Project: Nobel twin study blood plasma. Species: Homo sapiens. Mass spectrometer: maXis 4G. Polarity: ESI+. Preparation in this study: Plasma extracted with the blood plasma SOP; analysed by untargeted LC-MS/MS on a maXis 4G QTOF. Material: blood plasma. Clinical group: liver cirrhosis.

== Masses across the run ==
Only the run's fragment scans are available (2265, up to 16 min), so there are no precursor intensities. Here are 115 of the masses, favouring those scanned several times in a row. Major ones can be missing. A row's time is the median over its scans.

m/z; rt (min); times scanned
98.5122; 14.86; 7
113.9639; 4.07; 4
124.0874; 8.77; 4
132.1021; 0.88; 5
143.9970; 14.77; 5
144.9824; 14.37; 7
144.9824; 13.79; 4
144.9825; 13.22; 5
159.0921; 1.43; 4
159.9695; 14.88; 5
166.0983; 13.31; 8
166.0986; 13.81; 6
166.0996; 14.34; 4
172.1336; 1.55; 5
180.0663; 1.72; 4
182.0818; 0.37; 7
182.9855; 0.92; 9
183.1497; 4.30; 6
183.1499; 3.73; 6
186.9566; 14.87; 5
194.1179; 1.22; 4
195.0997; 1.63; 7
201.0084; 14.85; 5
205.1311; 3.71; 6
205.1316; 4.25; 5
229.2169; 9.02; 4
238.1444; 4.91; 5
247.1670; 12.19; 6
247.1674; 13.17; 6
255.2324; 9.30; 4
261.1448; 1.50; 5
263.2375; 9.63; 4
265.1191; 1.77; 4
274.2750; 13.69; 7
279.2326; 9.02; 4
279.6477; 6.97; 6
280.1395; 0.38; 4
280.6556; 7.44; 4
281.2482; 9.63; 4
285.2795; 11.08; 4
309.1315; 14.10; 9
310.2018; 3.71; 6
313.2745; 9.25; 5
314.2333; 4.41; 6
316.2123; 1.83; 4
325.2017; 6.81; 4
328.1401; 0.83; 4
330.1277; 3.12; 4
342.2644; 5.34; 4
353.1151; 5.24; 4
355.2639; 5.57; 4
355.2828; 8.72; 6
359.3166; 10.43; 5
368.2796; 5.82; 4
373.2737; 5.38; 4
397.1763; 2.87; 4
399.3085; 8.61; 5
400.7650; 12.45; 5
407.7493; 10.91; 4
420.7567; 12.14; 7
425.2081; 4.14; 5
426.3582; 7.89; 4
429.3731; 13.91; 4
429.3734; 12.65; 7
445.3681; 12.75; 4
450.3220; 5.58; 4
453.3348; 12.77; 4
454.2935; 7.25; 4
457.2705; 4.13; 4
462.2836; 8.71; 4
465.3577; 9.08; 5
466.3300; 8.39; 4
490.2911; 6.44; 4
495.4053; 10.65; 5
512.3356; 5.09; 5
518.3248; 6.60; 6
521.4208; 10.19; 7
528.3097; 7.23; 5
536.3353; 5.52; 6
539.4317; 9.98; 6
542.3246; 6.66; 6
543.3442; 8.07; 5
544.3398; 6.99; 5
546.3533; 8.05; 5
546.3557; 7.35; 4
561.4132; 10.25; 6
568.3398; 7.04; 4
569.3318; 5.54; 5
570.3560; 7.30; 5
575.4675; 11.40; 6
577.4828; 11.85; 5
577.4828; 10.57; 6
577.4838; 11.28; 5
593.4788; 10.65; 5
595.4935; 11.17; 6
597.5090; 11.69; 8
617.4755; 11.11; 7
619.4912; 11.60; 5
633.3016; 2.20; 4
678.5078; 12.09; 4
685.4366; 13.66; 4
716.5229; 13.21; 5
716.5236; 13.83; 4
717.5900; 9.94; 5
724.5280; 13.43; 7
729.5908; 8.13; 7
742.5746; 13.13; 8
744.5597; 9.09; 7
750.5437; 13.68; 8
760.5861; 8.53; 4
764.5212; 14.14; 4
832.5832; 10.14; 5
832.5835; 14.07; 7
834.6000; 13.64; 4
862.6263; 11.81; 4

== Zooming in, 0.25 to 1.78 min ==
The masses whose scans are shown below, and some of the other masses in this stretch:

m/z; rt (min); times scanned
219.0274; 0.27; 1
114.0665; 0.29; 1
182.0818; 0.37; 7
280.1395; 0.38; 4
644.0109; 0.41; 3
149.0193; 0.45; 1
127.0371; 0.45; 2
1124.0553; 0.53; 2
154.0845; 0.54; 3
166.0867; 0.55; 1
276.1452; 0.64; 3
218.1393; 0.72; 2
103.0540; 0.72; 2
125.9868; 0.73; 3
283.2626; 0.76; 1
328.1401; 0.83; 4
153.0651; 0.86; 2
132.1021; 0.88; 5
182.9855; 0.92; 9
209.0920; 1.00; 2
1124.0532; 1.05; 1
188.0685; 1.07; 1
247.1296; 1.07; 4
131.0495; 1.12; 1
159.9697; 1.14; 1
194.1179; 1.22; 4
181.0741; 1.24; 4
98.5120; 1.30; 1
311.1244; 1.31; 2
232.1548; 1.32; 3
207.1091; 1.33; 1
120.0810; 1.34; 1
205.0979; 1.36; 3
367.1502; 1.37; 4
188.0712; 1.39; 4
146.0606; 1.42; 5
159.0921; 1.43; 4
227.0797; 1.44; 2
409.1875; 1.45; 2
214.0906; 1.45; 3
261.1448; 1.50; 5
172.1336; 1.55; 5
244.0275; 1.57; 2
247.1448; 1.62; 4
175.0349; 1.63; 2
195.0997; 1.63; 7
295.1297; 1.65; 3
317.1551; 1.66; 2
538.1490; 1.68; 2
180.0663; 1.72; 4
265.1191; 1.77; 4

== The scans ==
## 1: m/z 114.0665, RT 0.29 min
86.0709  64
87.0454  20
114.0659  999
Tentative composition C4H8N3O+. Another ion of the same compound would help confirm this.
Fragment ions: 114.0659 C4H8N3O+ precursor; 86.0709 C3H8N3+ (CO lost)

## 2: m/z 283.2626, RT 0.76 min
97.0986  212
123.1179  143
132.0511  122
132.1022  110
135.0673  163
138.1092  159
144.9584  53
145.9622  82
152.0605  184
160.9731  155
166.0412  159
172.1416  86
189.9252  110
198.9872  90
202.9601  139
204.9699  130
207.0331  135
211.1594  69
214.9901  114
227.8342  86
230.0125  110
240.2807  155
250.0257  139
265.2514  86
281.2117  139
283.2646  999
Tentative composition C18H35O2+. This scan alone may not settle the call. Much of the strong signal is not assigned to this ion.

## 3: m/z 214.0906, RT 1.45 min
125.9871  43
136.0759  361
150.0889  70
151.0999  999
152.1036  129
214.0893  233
Likely formula C10H15NO2S ([M+H]+, ion C10H16NO2S+). This scan alone may not settle the call.
Fragment ions: 214.0893 C10H16NO2S+ precursor; 151.0999 C9H13NO+•; 136.0759 C8H10NO+ (C2H6OS lost)
Possible structures for C10H15NO2S [M+H]+ (probability): 4-methoxy-3,5-dimethyl-2-(methylsulfinylmethyl)pyridine, COc1c(C)cnc(CS(C)=O)c1C (41%); other (59%)

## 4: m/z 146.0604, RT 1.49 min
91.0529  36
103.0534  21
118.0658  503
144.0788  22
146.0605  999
Ion formula C9H8NO+; adduct and structure open. This scan alone may not settle the call.
Fragment ions: 146.0605 C9H8NO+ precursor; 118.0658 C8H8N+ (CO lost)

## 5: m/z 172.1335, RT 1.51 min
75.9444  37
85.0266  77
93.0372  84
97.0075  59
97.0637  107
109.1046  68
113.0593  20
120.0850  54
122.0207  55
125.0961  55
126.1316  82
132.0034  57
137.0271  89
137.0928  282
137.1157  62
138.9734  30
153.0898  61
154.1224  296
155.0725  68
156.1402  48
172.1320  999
Likely formula C9H17NO2 ([M+H]+, ion C9H18NO2+).

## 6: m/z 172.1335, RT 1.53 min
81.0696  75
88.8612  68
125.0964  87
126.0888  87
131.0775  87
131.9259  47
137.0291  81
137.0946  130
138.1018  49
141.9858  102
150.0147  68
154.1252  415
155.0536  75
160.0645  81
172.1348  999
Ion formula C9H18NO2+; adduct and structure open.

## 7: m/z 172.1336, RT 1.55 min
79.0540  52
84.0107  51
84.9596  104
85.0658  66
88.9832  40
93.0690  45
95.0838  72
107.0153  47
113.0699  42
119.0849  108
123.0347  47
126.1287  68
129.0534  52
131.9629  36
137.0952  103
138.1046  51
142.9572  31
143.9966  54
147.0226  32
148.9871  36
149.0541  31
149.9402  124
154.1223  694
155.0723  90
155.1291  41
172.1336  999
[M+H]+ of C9H17NO2; best candidate, uncertain: gabapentin, NCC1(CC(=O)O)CCCCC1.
Fragment ions: 172.1336 C9H18NO2+ precursor; 154.1223 C9H16NO+ (H2O lost); 126.1287 C8H16N+ (CH2O2 lost); 119.0849 C9H11+ (2 H2O + NH3 lost); 85.0658 C5H9O+ (C4H9NO lost); 79.0540 C6H7+
Possible structures for C9H17NO2 [M+H]+ (probability): gabapentin, NCC1(CC(=O)O)CCCCC1 (56%); other (44%)

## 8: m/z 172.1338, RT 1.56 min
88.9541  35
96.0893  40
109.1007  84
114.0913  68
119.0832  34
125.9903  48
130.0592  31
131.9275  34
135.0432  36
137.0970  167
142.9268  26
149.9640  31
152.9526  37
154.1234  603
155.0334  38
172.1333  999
[M+H]+ of C9H17NO2; best candidate, uncertain: gabapentin, NCC1(CC(=O)O)CCCCC1. This scan alone may not settle the call.
Fragment ions: 172.1333 C9H18NO2+ precursor; 154.1234 C9H16NO+ (H2O lost); 137.0970 C9H13O+ (H2O + NH3 lost); 114.0913 C6H12NO+ (C3H6O lost); 109.1007 C8H13+ (CH5NO2 lost)
Possible structures for C9H17NO2 [M+H]+ (probability): gabapentin, NCC1(CC(=O)O)CCCCC1 (52%); 5-hydroxy-5-propan-2-ylazepan-2-one, CC(C)C1(O)CCNC(=O)CC1 (6%); other (42%)

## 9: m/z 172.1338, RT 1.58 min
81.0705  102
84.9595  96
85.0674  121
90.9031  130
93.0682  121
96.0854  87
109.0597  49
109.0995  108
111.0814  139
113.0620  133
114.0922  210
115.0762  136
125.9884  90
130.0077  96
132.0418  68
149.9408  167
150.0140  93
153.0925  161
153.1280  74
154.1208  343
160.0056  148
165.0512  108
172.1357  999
Mass differences fit C3H9NO2 to 81.0705. Low-mass fragments fit 115.0762 C6H11O2+, 114.0922 C6H12NO+, 111.0814 C7H11O+, 81.0705 C6H9+.

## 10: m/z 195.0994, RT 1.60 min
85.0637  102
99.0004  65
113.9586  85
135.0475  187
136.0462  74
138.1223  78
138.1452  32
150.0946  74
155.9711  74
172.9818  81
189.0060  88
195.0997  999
Tentative composition C9H16NaO3+. This scan alone may not settle the call.

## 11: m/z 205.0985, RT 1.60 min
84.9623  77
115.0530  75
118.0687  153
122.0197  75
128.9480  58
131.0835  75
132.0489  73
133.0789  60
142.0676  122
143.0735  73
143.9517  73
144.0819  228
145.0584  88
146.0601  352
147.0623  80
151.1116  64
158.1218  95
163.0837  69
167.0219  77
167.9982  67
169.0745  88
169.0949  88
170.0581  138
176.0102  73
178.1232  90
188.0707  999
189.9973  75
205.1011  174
Likely Tryptophan, NC(Cc1c[nH]c2ccccc12)C(=O)O (C11H12N2O2, [M+H]+). Class: Indoles and derivatives. This scan alone may not settle the call.
Fragment ions: 188.0707 C11H10NO2+ (NH3 lost); 146.0601 C9H8NO+ (C2H5NO lost); 144.0819 C10H10N+ (CH3NO2 lost)
Possible structures for C11H12N2O2 [M+H]+ (probability): Tryptophan, NC(Cc1c[nH]c2ccccc12)C(=O)O (87%); other (13%)

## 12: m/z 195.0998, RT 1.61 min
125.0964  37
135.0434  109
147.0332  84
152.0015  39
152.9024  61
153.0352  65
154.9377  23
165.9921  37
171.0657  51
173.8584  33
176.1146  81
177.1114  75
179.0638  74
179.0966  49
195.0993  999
Tentative composition C9H16NaO3+. This scan alone may not settle the call.

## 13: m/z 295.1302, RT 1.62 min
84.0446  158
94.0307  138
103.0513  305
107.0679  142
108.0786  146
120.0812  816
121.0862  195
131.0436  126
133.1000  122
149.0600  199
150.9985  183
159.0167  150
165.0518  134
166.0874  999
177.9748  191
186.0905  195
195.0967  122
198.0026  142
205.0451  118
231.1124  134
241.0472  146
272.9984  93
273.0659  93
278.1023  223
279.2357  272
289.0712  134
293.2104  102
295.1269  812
Mass differences fit C5H7NO3 to 166.0874. Low-mass fragments fit 120.0812 C8H10N+, 84.0446 C4H6NO+.

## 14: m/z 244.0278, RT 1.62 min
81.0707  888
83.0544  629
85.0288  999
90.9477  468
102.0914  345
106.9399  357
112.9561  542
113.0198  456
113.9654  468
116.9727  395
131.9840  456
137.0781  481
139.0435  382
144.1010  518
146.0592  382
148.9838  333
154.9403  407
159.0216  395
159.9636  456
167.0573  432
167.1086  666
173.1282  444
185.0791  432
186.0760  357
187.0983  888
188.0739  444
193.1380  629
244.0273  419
Tentative composition C9H10NO5S+. This scan alone may not settle the call.

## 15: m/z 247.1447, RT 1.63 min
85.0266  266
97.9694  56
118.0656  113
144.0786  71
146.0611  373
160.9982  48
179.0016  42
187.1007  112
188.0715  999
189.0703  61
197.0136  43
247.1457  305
Ion formula C14H19N2O2+; adduct and structure open.
Fragment ions: 247.1457 C14H19N2O2+ precursor; 188.0715 C11H10NO2+ (C3H9N lost); 146.0611 C9H8NO+; 118.0656 C8H8N+

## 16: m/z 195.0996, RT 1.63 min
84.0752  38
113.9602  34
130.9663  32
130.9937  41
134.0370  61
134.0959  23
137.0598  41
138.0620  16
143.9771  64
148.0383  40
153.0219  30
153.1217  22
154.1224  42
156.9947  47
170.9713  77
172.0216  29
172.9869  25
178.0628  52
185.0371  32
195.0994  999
Tentative composition C9H16NaO3+. This scan alone may not settle the call.

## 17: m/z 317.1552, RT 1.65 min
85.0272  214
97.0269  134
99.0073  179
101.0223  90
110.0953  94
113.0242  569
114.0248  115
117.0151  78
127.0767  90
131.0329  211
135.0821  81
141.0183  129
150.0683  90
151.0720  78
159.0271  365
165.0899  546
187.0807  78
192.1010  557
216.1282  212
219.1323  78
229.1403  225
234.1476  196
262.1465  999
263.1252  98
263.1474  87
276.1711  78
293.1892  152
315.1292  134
Low-mass fragments fit 113.0242 C5H5O3+, 99.0073 C4H3O3+.

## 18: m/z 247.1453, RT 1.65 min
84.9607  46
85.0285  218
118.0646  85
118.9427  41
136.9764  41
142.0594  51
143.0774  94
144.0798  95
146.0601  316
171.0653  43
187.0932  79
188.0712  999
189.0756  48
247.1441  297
Tentative composition C14H19N2O2+.
Fragment ions: 247.1441 C14H19N2O2+ precursor; 188.0712 C11H10NO2+ (C3H9N lost); 146.0601 C9H8NO+; 118.0646 C8H8N+; 85.0285 C4H5O2+

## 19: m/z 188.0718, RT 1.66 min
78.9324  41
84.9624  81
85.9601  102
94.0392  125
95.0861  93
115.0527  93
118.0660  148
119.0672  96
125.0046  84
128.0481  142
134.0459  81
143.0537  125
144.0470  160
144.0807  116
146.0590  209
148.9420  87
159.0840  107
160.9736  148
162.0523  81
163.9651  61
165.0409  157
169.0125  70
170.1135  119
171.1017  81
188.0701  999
Comes out with scan 11, and the two masses fit one molecule, C11H12N2O2, as [M+H]+ there and [M+H-NH3]+ here. So this ion is probably C11H10NO2+.

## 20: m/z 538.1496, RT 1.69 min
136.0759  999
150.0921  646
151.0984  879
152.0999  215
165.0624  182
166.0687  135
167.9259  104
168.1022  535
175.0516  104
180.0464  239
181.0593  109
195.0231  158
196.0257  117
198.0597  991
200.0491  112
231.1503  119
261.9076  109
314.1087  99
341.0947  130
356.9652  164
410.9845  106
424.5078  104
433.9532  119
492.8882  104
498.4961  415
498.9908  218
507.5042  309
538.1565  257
Low-mass fragments fit 150.0921 C9H12NO+, 136.0759 C8H10NO+.

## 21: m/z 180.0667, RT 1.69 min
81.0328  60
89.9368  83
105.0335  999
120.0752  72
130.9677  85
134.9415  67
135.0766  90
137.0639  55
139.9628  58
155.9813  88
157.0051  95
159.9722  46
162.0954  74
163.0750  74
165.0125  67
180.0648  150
Ion formula C9H10NO3+; adduct and structure open. This scan alone may not settle the call.
Fragment ions: 180.0648 C9H10NO3+ precursor; 105.0335 C7H5O+ (C2H5NO2 lost); 81.0328 C5H5O+ (C4H5NO2 lost)

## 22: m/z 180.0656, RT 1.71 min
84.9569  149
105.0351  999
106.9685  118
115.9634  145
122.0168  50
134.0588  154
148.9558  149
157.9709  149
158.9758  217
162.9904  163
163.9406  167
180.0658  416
Tentative composition C9H10NO3+. Much of the strong signal is not assigned to this ion.

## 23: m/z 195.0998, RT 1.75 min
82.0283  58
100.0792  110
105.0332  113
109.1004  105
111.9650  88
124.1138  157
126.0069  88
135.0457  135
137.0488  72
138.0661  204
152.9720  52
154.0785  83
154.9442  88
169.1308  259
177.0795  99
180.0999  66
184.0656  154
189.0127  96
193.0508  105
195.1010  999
Mass differences fit C3H2O3 to 109.1004. Low-mass fragments fit 138.0661 C6H8N3O+.

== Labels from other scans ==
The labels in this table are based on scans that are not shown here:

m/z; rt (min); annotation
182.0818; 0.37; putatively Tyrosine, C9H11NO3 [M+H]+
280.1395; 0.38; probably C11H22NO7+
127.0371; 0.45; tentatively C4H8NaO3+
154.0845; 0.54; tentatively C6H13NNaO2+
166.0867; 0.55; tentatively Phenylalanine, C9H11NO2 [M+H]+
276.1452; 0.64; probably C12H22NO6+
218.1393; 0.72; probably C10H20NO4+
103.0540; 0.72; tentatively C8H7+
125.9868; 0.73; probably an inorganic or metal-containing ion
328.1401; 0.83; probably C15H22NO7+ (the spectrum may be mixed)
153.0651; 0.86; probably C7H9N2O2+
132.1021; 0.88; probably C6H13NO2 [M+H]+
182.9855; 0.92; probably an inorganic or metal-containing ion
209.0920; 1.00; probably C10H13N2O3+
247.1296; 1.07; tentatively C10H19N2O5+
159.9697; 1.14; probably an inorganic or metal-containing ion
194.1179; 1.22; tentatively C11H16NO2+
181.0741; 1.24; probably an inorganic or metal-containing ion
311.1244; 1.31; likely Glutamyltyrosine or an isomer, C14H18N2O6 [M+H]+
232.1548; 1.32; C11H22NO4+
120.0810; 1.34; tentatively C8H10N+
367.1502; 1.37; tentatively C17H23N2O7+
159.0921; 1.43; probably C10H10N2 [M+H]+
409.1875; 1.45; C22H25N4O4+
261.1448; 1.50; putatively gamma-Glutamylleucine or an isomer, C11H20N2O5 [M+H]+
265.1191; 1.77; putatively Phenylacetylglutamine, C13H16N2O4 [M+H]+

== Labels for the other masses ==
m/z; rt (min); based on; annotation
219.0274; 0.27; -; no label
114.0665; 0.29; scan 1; tentatively C4H8N3O+
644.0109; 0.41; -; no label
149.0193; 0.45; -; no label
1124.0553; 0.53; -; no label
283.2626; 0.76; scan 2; tentatively C18H35O2+ (the spectrum may be mixed)
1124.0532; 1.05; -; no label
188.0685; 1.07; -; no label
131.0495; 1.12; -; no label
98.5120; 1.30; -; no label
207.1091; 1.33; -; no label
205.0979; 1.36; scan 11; likely Tryptophan, C11H12N2O2 [M+H]+
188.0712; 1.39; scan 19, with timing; probably [M+H-NH3]+ of the molecule that gives 205.0979 (likely Tryptophan)
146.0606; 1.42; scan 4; probably C9H8NO+
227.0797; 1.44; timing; probably [M+Na]+ of the molecule that gives 205.0979 (likely Tryptophan)
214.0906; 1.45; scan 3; probably C10H15NO2S [M+H]+
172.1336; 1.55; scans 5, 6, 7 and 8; tentatively gabapentin, C9H17NO2 [M+H]+
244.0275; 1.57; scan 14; tentatively C9H10NO5S+
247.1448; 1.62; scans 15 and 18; C14H19N2O2+
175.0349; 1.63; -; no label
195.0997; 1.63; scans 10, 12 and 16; tentatively C9H16NaO3+
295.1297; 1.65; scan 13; no label
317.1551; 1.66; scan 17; no label
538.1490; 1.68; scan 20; no label
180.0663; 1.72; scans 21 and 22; probably C9H10NO3+

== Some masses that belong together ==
- At 1.36 min, 3 masses probably come from one molecule, likely Tryptophan (C11H12N2O2): 205.0979 [M+H]+, 227.0797 [M+Na]+ and 188.0712 [M+H-NH3]+.